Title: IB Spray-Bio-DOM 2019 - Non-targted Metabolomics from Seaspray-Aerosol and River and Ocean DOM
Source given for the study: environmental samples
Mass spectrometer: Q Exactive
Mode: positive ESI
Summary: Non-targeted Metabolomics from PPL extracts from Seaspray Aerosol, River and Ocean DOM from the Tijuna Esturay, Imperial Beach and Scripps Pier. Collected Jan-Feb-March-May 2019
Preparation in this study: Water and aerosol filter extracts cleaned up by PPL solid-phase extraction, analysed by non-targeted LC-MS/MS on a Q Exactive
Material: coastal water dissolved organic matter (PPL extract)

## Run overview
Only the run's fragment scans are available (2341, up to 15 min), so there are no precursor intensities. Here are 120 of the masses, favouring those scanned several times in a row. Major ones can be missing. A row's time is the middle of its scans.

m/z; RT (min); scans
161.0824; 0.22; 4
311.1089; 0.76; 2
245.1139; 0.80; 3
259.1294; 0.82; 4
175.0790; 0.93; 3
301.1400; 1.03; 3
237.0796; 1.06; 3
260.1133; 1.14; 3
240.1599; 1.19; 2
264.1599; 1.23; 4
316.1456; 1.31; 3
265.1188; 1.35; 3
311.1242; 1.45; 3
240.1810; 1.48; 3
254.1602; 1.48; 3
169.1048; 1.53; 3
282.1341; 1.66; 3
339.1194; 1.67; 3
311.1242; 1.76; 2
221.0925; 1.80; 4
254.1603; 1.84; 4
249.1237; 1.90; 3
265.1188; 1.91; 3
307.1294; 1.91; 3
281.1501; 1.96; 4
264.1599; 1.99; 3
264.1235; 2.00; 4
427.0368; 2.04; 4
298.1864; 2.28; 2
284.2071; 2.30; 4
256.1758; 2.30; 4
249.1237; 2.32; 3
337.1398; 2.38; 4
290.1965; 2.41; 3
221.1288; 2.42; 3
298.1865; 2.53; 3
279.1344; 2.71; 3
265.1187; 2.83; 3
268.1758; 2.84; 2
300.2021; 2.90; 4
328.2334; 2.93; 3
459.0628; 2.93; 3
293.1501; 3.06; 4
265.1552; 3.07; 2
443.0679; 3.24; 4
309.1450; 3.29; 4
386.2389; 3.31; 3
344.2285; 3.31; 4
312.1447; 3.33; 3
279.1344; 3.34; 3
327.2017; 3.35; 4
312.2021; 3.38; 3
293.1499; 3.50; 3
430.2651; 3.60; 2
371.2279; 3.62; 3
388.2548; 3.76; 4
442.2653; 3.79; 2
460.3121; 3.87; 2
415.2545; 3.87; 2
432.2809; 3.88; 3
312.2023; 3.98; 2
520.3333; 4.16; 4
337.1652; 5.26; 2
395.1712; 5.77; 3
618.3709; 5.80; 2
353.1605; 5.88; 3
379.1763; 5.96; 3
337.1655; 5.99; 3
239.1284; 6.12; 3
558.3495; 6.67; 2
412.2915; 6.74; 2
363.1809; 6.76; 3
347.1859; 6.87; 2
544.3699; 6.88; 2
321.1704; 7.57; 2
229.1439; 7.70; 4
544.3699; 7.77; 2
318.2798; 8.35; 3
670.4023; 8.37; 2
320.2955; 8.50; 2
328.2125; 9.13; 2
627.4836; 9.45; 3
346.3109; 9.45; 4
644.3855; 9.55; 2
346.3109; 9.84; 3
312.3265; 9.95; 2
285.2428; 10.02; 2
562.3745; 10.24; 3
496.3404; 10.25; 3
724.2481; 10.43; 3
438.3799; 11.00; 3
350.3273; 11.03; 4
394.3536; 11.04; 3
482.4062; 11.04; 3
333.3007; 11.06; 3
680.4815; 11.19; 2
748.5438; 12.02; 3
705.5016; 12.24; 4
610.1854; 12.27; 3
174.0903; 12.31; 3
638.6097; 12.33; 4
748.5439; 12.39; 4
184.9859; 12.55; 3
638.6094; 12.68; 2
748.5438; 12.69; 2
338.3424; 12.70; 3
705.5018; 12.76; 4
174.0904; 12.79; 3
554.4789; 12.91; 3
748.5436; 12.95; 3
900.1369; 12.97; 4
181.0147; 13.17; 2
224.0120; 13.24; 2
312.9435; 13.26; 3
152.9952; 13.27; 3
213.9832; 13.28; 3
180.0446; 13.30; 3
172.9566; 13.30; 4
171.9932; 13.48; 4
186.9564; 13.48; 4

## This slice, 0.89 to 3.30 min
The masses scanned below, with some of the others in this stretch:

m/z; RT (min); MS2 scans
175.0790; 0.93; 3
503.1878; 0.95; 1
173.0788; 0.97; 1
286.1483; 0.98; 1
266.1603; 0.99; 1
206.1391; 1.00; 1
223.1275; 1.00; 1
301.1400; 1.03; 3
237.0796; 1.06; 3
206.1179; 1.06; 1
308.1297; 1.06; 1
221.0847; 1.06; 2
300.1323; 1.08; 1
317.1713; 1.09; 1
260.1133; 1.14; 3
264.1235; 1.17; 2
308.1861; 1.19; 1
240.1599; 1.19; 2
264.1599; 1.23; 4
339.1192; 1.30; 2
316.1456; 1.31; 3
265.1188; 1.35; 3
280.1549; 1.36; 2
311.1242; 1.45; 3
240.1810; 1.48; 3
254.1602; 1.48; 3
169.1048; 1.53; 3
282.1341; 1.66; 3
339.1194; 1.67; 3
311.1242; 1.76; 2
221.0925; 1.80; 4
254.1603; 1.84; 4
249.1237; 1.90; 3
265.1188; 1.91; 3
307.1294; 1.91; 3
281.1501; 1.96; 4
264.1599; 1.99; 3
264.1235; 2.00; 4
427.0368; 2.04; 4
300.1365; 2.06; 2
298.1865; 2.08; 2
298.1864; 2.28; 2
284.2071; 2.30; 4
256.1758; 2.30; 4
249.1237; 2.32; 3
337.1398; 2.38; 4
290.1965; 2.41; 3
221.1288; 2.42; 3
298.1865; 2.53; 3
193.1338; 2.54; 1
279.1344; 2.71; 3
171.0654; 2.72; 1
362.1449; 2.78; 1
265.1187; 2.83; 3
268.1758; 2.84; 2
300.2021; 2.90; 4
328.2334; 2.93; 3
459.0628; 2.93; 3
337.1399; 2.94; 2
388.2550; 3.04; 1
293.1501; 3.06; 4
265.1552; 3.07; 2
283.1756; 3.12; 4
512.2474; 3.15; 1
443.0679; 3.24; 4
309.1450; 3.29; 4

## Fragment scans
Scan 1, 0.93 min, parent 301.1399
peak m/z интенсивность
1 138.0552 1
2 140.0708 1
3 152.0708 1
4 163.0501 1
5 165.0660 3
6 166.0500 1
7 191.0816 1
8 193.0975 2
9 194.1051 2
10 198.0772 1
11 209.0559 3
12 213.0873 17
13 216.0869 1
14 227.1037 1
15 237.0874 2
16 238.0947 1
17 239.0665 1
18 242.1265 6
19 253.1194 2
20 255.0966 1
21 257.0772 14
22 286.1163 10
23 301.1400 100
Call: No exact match. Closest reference: a known compound, CCC=NC1=C(OC)C(=NCC(=O)O)CC(O)(CO)C1 ([M+H]+ 285.1445), shifted by +15.9949 (+O). Likely C13H20N2O6, observed as [M+H]+. The formula is firmer than the structure.
Annotated peaks:
  301.1400 precursor
  286.1163 C12H18N2O6+•
  257.0772 C10H13N2O6+ loss of C3H8
  242.1265 C11H18N2O4+•
  227.1037 C10H15N2O4+ loss of C3H6O2
  213.0873 C9H13N2O4+ loss of C4H8O2
  193.0975 C10H13N2O2+ loss of C3H8O4
  138.0552 C7H8NO2+ loss of C6H13NO4

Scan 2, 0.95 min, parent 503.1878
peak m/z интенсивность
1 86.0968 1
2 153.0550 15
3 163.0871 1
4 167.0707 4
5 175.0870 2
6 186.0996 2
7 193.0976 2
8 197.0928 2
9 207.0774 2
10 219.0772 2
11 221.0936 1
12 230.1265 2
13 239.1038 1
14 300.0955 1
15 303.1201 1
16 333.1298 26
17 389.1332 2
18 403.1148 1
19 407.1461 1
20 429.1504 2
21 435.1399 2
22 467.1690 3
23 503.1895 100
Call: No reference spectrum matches. Formula candidates: C21H31N2O12+, score 0.89. Assuming C21H31N2O12+: fragments: 435.1399 C20H23N2O9+, 429.1504 C18H25N2O10+, 407.1461 C19H23N2O8+, 403.1148 C19H19N2O8+, 333.1298 C13H21N2O8+, 303.1201 C12H19N2O7+, 239.1038 C11H15N2O4+, 219.0772 C11H11N2O3+, 207.0774 C10H11N2O3+, 197.0928 C9H13N2O3+, 193.0976 C10H13N2O2+, 175.0870 C10H11N2O+, 167.0707 C9H11O3+, 163.0871 C9H11N2O+, 153.0550 C8H9O3+, 86.0968 C5H12N+.

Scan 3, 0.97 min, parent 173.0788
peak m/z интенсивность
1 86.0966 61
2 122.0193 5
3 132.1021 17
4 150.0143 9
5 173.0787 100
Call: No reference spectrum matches. No confident formula.

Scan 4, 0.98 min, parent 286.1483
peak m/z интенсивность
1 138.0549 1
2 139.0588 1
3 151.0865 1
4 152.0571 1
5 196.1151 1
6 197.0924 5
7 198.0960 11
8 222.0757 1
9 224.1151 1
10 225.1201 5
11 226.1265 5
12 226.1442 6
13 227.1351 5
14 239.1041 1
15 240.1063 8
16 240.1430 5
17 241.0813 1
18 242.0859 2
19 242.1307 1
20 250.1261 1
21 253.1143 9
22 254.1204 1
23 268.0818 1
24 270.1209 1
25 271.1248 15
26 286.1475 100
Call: Composition C13H21N2O5+; not identified further. The selected precursor is its M+1 isotope peak.

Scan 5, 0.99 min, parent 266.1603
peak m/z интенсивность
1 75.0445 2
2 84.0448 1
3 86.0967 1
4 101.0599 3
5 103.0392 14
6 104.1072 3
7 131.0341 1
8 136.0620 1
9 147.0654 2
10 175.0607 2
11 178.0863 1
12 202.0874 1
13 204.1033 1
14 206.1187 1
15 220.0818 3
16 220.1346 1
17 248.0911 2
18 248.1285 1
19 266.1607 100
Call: Best ion formula, uncertain: C11H24NO6+. The call may need more than this one scan.
Annotated peaks:
  266.1607 precursor
  178.0863 C10H12NO2+
  147.0654 C6H11O4+ loss of C5H13NO2
  131.0341 C5H7O4+
  103.0392 C4H7O3+ loss of C7H17NO3
  101.0599 C5H9O2+ loss of C6H15NO4
  75.0445 C3H7O2+ loss of C8H17NO4

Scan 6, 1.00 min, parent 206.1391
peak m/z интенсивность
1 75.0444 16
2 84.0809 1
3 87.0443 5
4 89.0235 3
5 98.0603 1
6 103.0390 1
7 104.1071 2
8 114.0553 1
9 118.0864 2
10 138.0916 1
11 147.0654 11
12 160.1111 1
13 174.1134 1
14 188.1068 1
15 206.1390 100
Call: Composition C9H20NO4+; not identified further.
Annotated peaks:
  206.1390 precursor
  174.1134 C8H16NO3+ loss of CH4O
  147.0654 C6H11O4+ loss of C3H9N
  138.0916 C8H12NO+
  118.0864 C5H12NO2+ loss of C4H8O2
  104.1071 C5H14NO+ loss of C4H6O3
  103.0390 C4H7O3+ loss of C5H13NO
  98.0603 C5H8NO+
  89.0235 C3H5O3+ loss of C6H15NO
  87.0443 C4H7O2+ loss of C5H13NO2
  84.0809 C5H10N+ loss of C4H10O4
  75.0444 C3H7O2+ loss of C6H13NO2

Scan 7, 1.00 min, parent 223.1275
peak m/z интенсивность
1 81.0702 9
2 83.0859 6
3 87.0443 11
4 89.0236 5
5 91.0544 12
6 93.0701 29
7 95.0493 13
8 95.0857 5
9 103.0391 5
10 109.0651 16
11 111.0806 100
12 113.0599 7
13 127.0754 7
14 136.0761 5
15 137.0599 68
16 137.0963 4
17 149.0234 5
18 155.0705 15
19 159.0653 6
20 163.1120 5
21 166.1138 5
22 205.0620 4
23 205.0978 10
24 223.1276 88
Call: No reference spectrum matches. No confident formula. Fragments with one fitting formula: 103.0391 C4H7O3+, 95.0857 C7H11+, 93.0701 C7H9+, 91.0544 C7H7+, 87.0443 C4H7O2+, 83.0859 C6H11+, 81.0702 C6H9+.

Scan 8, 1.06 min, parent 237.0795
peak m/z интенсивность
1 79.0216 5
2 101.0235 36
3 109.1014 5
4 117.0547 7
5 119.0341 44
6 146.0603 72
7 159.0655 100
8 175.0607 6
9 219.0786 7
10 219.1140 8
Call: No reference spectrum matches. No confident formula. Fragments with one fitting formula: 159.0655 C7H11O4+, 119.0341 C4H7O4+, 117.0547 C5H9O3+, 109.1014 C8H13+, 101.0235 C4H5O3+.

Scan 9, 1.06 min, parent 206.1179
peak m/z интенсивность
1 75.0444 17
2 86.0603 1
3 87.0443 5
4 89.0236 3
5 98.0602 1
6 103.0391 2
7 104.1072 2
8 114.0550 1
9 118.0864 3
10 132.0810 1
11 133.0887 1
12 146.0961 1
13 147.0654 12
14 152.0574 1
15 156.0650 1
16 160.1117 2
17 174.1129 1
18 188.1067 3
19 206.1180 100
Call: Best ion formula, uncertain: C12H16NO2+.
Annotated peaks:
  206.1180 precursor
  188.1067 C12H14NO+ loss of H2O
  160.1117 C11H14N+ loss of CH2O2
  146.0961 C10H12N+ loss of C2H4O2
  132.0810 C9H10N+ loss of C3H6O2
  118.0864 C5H12NO2+ loss of C7H4
  114.0550 C5H8NO2+ loss of C7H8
  98.0602 C5H8NO+ loss of C7H8O
  87.0443 C4H7O2+ loss of C8H9N
  86.0603 C4H8NO+ loss of C8H8O
  75.0444 C3H7O2+ loss of C9H9N

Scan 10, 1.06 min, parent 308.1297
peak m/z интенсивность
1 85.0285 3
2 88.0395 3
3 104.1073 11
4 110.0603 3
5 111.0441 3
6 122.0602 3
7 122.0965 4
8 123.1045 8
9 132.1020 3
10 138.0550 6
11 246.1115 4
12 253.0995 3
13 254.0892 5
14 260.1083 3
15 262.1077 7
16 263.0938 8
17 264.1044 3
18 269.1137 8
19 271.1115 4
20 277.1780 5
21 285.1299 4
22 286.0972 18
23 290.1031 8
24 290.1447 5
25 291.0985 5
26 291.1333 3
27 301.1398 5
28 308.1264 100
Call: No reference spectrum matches. No confident formula. Fragments with one fitting formula: 138.0550 C7H8NO2+, 132.1020 C6H14NO2+, 122.0965 C8H12N+, 122.0602 C7H8NO+, 111.0441 C6H7O2+, 110.0603 C6H8NO+, 104.1073 C5H14NO+, 88.0395 C3H6NO2+, 85.0285 C4H5O2+.

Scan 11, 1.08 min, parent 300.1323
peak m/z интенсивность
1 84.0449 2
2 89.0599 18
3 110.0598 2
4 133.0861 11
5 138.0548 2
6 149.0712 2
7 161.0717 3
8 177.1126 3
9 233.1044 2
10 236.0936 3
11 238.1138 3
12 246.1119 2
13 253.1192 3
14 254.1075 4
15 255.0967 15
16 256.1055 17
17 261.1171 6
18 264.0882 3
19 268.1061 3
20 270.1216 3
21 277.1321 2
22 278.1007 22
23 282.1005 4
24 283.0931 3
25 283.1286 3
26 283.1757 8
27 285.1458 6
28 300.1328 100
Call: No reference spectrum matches. No confident formula. Neutral losses: CH2O to 270.1216, CH4O to 268.1061. Fragments with one fitting formula: 138.0548 C7H8NO2+, 133.0861 C6H13O3+, 89.0599 C4H9O2+, 84.0449 C4H6NO+.

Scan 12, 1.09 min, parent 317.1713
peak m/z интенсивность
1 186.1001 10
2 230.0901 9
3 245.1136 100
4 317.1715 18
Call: C14H25N2O6+; most likely C14H24N2O6 as [M+H]+. No structure assigned. Likely class: Carboxylic acids and derivatives.
Annotated peaks:
  317.1715 precursor
  245.1136 C10H17N2O5+ loss of C4H8O

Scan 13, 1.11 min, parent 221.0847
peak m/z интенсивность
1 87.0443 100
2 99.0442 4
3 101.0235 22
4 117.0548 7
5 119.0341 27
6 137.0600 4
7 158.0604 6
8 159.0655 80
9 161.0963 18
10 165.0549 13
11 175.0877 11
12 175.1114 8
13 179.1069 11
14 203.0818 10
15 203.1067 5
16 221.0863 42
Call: Best ion formula, uncertain: C9H17O4S+.
Annotated peaks:
  221.0863 precursor
  159.0655 C7H11O4+ loss of C2H6S
  137.0600 C8H9O2+
  119.0341 C4H7O4+ loss of C5H10S
  117.0548 C5H9O3+ loss of C4H8OS
  101.0235 C4H5O3+ loss of C5H12OS
  99.0442 C5H7O2+ loss of C4H10O2S
  87.0443 C4H7O2+ loss of C5H10O2S
Ranked candidates for C9H17O4S [M]+:
  COC(=O)CC(=O)OCCC[S+](C)C (in silico), p=0.10
  C[S+](C)CCCOC(=O)CCC(=O)O (in silico), p=0.03
  not listed, p=0.87

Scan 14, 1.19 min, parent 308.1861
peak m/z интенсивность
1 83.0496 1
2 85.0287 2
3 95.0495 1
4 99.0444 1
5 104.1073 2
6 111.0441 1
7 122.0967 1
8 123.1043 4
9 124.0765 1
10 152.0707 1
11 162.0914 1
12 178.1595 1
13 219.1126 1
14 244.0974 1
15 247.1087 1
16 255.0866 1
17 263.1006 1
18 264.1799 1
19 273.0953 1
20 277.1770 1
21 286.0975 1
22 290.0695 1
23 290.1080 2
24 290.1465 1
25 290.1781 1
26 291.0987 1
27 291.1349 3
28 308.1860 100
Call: Best ion formula, uncertain: C17H26NO4+. This scan alone may not settle the call.
Annotated peaks:
  308.1860 precursor
  178.1595 C12H20N+ loss of C5H6O4
  162.0914 C10H12NO+ loss of C7H14O3
  152.0707 C8H10NO2+ loss of C9H16O2
  124.0765 C7H10NO+ loss of C10H16O3
  122.0967 C8H12N+ loss of C9H14O4
  111.0441 C6H7O2+ loss of C11H19NO2
  104.1073 C5H14NO+
  99.0444 C5H7O2+
  95.0495 C6H7O+
  85.0287 C4H5O2+
  83.0496 C5H7O+

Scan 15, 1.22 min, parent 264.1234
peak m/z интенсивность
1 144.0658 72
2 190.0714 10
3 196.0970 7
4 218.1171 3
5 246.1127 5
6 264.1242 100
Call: C14H18NO4+; most likely C14H17NO4 as [M+H]+. No structure assigned.
Annotated peaks:
  264.1242 precursor
  246.1127 C14H16NO3+ loss of H2O
  218.1171 C13H16NO2+ loss of CH2O2
  196.0970 C10H14NO3+ loss of C4H4O
  144.0658 C6H10NO3+ loss of C8H8O
Ranked candidates for C14H17NO4 [M+H]+:
  2-morpholin-4-yl-4-oxo-4-phenylbutanoic acid, O=C(CC(C(=O)O)N1CCOCC1)c1ccccc1, p=0.31
  not listed, p=0.69

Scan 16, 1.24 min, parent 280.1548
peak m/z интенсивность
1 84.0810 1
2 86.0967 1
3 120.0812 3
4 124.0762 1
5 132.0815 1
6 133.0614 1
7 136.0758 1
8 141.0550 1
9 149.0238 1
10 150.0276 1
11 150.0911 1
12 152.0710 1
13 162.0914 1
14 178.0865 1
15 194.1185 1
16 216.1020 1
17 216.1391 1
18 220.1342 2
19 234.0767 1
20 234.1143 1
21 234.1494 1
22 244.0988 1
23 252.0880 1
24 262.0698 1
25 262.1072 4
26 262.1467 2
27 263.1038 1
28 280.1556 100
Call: Composition C15H22NO4+; not identified further.
Annotated peaks:
  280.1556 precursor
  234.1494 C14H20NO2+ loss of CH2O2
  220.1342 C13H18NO2+ loss of C2H4O2
  216.1391 C14H18NO+ loss of CH2O2 + H2O
  216.1020 C13H14NO2+
  194.1185 C11H16NO2+ loss of C4H6O2
  178.0865 C10H12NO2+ loss of C5H10O2
  162.0914 C10H12NO+ loss of C5H10O3
  152.0710 C8H10NO2+ loss of C7H12O2
  150.0911 C9H12NO+ loss of C6H10O3
  149.0238 C8H5O3+ loss of C7H17NO
  141.0550 C7H9O3+ loss of C8H13NO
  136.0758 C8H10NO+ loss of C7H12O3
  132.0815 C9H10N+ loss of C6H12O4
  124.0762 C7H10NO+ loss of C8H12O3
  120.0812 C8H10N+ loss of C7H12O4
  86.0967 C5H12N+ loss of C10H10O4
  84.0810 C5H10N+ loss of C10H12O4

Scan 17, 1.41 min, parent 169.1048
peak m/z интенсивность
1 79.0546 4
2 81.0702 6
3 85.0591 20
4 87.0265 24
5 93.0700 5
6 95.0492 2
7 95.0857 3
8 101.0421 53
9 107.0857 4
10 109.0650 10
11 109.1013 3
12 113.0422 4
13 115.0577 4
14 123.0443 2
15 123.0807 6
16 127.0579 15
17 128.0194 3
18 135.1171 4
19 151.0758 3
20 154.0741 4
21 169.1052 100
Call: Composition C10H17S+; not identified further.
Annotated peaks:
  169.1052 precursor
  135.1171 C10H15+ loss of H2S
  127.0579 C7H11S+ loss of C3H6
  115.0577 C6H11S+ loss of C4H6
  113.0422 C6H9S+ loss of C4H8
  109.1013 C8H13+ loss of C2H4S
  107.0857 C8H11+ loss of C2H6S
  101.0421 C5H9S+ loss of C5H8
  95.0857 C7H11+ loss of C3H6S
  93.0700 C7H9+ loss of C3H8S
  87.0265 C4H7S+ loss of C6H10
  81.0702 C6H9+ loss of C4H8S
  79.0546 C6H7+ loss of C4H10S

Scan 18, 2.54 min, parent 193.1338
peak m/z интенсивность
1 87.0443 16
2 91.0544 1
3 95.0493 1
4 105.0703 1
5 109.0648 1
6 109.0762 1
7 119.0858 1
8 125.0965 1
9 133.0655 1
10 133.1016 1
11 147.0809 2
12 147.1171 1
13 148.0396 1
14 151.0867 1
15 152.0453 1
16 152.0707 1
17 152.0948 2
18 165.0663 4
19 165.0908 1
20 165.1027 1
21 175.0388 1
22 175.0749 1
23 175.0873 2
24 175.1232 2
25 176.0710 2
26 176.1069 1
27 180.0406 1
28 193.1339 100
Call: Composition C11H17N2O+; not identified further.

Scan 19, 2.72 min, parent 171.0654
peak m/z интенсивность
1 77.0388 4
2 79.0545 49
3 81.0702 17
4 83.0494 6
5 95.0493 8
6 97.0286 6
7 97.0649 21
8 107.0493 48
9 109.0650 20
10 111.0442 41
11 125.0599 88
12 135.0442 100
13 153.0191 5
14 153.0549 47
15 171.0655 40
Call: C8H11O4+; most likely C8H10O4 as [M+H]+. No structure assigned.
Annotated peaks:
  171.0655 precursor
  153.0549 C8H9O3+ loss of H2O
  135.0442 C8H7O2+ loss of 2 H2O
  125.0599 C7H9O2+ loss of CH2O2
  111.0442 C6H7O2+ loss of C2H4O2
  109.0650 C7H9O+ loss of CH2O3
  107.0493 C7H7O+ loss of CH2O2 + H2O
  97.0649 C6H9O+ loss of C2H2O3
  97.0286 C5H5O2+ loss of C3H6O2
  95.0493 C6H7O+ loss of C2H4O3
  83.0494 C5H7O+ loss of C3H4O3
  81.0702 C6H9+ loss of C2H2O4
  79.0545 C6H7+ loss of C2H4O4
  77.0388 C6H5+ loss of C2H6O4

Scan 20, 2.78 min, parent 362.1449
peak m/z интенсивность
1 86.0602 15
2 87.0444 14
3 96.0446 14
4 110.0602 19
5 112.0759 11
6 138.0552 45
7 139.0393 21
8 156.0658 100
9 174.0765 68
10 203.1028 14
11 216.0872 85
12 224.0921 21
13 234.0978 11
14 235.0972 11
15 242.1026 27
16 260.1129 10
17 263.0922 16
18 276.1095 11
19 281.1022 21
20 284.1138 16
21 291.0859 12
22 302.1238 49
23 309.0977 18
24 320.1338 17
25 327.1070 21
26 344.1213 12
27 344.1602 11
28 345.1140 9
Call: Composition C15H24NO9+; not identified further.
Annotated peaks:
  327.1070 C15H19O8+ loss of H2O + NH3
  320.1338 C13H22NO8+ loss of C2H2O
  309.0977 C15H17O7+ loss of 2 H2O + NH3
  302.1238 C13H20NO7+ loss of C2H4O2
  291.0859 C15H15O6+
  284.1138 C13H18NO6+ loss of C2H6O3
  281.1022 C14H17O6+
  263.0922 C14H15O5+
  260.1129 C11H18NO6+ loss of C4H6O3
  242.1026 C11H16NO5+ loss of C4H8O4
  235.0972 C13H15O4+
  234.0978 C9H16NO6+ loss of C6H8O3
  224.0921 C11H14NO4+ loss of C4H10O5
  216.0872 C9H14NO5+ loss of C6H10O4
  174.0765 C7H12NO4+ loss of C8H12O5
  156.0658 C7H10NO3+
  139.0393 C7H7O3+
  138.0552 C7H8NO2+
  112.0759 C6H10NO+
  110.0602 C6H8NO+
  96.0446 C5H6NO+
  87.0444 C4H7O2+
  86.0602 C4H8NO+

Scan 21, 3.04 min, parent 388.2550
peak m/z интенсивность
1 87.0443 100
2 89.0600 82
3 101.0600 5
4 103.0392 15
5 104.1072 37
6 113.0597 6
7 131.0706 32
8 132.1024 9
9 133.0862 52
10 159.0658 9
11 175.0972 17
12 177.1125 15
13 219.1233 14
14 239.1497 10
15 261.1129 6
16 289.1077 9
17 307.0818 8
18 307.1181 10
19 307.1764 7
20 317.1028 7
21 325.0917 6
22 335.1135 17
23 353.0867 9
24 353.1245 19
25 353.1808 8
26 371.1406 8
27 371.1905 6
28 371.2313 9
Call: Composition C16H38NO9+; not identified further. Likely class: Organooxygen compounds.
Annotated peaks:
  307.1764 C14H27O7+
  239.1497 C10H23O6+ loss of C6H15NO3
  177.1125 C8H17O4+
  175.0972 C8H15O4+
  159.0658 C7H11O4+
  133.0862 C6H13O3+
  131.0706 C6H11O3+
  113.0597 C6H9O2+
  103.0392 C4H7O3+
  101.0600 C5H9O2+
  89.0600 C4H9O2+
  87.0443 C4H7O2+

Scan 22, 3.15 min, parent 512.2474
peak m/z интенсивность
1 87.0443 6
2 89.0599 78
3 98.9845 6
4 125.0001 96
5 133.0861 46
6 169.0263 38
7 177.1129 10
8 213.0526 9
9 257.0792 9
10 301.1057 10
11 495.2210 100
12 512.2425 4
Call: C18H43NO13P+; most likely C18H39O13P as [M+NH4]+. No structure assigned. Likely class: Organic phosphoric acids and derivatives.
Annotated peaks:
  512.2425 precursor
  495.2210 C18H40O13P+ loss of NH3
  257.0792 C8H18O7P+
  213.0526 C6H14O6P+
  177.1129 C8H17O4+
  169.0263 C4H10O5P+
  133.0861 C6H13O3+
  125.0001 C2H6O4P+
  98.9845 H4O4P+
  89.0599 C4H9O2+
  87.0443 C4H7O2+
Ranked candidates for C18H39O13P [M+NH4]+:
  O=P(O)(O)OCCOCCOCCOCCOCCOCCOCCOCCOCCO (in silico), p=0.22
  not listed, p=0.78

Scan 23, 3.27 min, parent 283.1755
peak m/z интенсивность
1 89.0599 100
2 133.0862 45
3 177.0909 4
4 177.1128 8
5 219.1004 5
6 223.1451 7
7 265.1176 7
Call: Composition C12H27O7+; not identified further. Likely class: Organooxygen compounds. Possibly formed in the source.
Annotated peaks:
  177.1128 C8H17O4+ loss of C4H10O3
  133.0862 C6H13O3+ loss of C6H14O4
  89.0599 C4H9O2+ loss of C8H18O5

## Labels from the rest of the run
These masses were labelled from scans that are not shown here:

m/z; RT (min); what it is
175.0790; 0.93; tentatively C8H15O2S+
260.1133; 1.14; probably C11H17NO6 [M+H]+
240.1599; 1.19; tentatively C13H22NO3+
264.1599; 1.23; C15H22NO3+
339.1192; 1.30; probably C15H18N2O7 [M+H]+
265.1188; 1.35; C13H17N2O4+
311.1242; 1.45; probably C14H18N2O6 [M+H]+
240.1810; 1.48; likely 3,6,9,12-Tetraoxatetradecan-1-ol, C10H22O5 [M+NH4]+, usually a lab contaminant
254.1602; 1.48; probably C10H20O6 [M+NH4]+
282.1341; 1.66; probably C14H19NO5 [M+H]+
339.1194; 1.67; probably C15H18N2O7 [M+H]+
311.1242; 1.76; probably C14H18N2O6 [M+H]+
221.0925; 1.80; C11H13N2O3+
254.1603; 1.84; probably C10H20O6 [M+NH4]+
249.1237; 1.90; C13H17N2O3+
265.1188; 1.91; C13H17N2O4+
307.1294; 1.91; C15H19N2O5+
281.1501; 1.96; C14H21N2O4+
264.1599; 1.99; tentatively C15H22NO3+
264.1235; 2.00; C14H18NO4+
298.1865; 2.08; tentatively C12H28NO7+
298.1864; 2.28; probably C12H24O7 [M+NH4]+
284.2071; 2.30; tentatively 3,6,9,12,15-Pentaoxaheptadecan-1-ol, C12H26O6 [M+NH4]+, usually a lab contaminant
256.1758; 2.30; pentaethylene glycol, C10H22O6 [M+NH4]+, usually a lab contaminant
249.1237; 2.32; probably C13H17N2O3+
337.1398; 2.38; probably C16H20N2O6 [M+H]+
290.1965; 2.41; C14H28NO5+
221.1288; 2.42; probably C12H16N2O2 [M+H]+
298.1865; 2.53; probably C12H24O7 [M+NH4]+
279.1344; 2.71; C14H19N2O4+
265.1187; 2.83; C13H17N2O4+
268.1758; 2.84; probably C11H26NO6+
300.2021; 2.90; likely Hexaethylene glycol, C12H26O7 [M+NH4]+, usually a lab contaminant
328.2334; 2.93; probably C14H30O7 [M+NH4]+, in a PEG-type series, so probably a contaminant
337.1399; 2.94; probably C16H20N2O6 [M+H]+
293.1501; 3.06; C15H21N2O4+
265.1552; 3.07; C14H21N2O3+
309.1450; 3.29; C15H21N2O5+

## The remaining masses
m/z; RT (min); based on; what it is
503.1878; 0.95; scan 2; unassigned
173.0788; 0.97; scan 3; unassigned
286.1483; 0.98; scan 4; perhaps an isotope peak of C13H21N2O5+
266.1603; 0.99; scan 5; tentatively C11H24NO6+
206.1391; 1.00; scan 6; C9H20NO4+
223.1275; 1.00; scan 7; unassigned
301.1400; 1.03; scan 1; probably C13H20N2O6 [M+H]+
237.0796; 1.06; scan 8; unassigned
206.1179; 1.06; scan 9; tentatively C12H16NO2+
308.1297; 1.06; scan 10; unassigned
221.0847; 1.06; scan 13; tentatively C9H17O4S+
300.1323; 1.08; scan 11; unassigned
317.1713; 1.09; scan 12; probably C14H24N2O6 [M+H]+
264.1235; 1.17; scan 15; probably C14H17NO4 [M+H]+
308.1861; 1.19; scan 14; tentatively C17H26NO4+
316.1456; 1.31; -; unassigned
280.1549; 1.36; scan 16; C15H22NO4+
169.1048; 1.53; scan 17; C10H17S+
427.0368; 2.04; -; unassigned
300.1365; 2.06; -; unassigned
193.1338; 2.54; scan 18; probably C11H17N2O+
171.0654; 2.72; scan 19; probably C8H10O4 [M+H]+
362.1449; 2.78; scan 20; C15H24NO9+
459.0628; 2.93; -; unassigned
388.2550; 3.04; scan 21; C16H38NO9+, in a PEG-type series, so probably a contaminant
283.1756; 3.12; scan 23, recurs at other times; C12H27O7+ (perhaps background, or a peak's tail)
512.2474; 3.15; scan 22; probably C18H39O13P [M+NH4]+
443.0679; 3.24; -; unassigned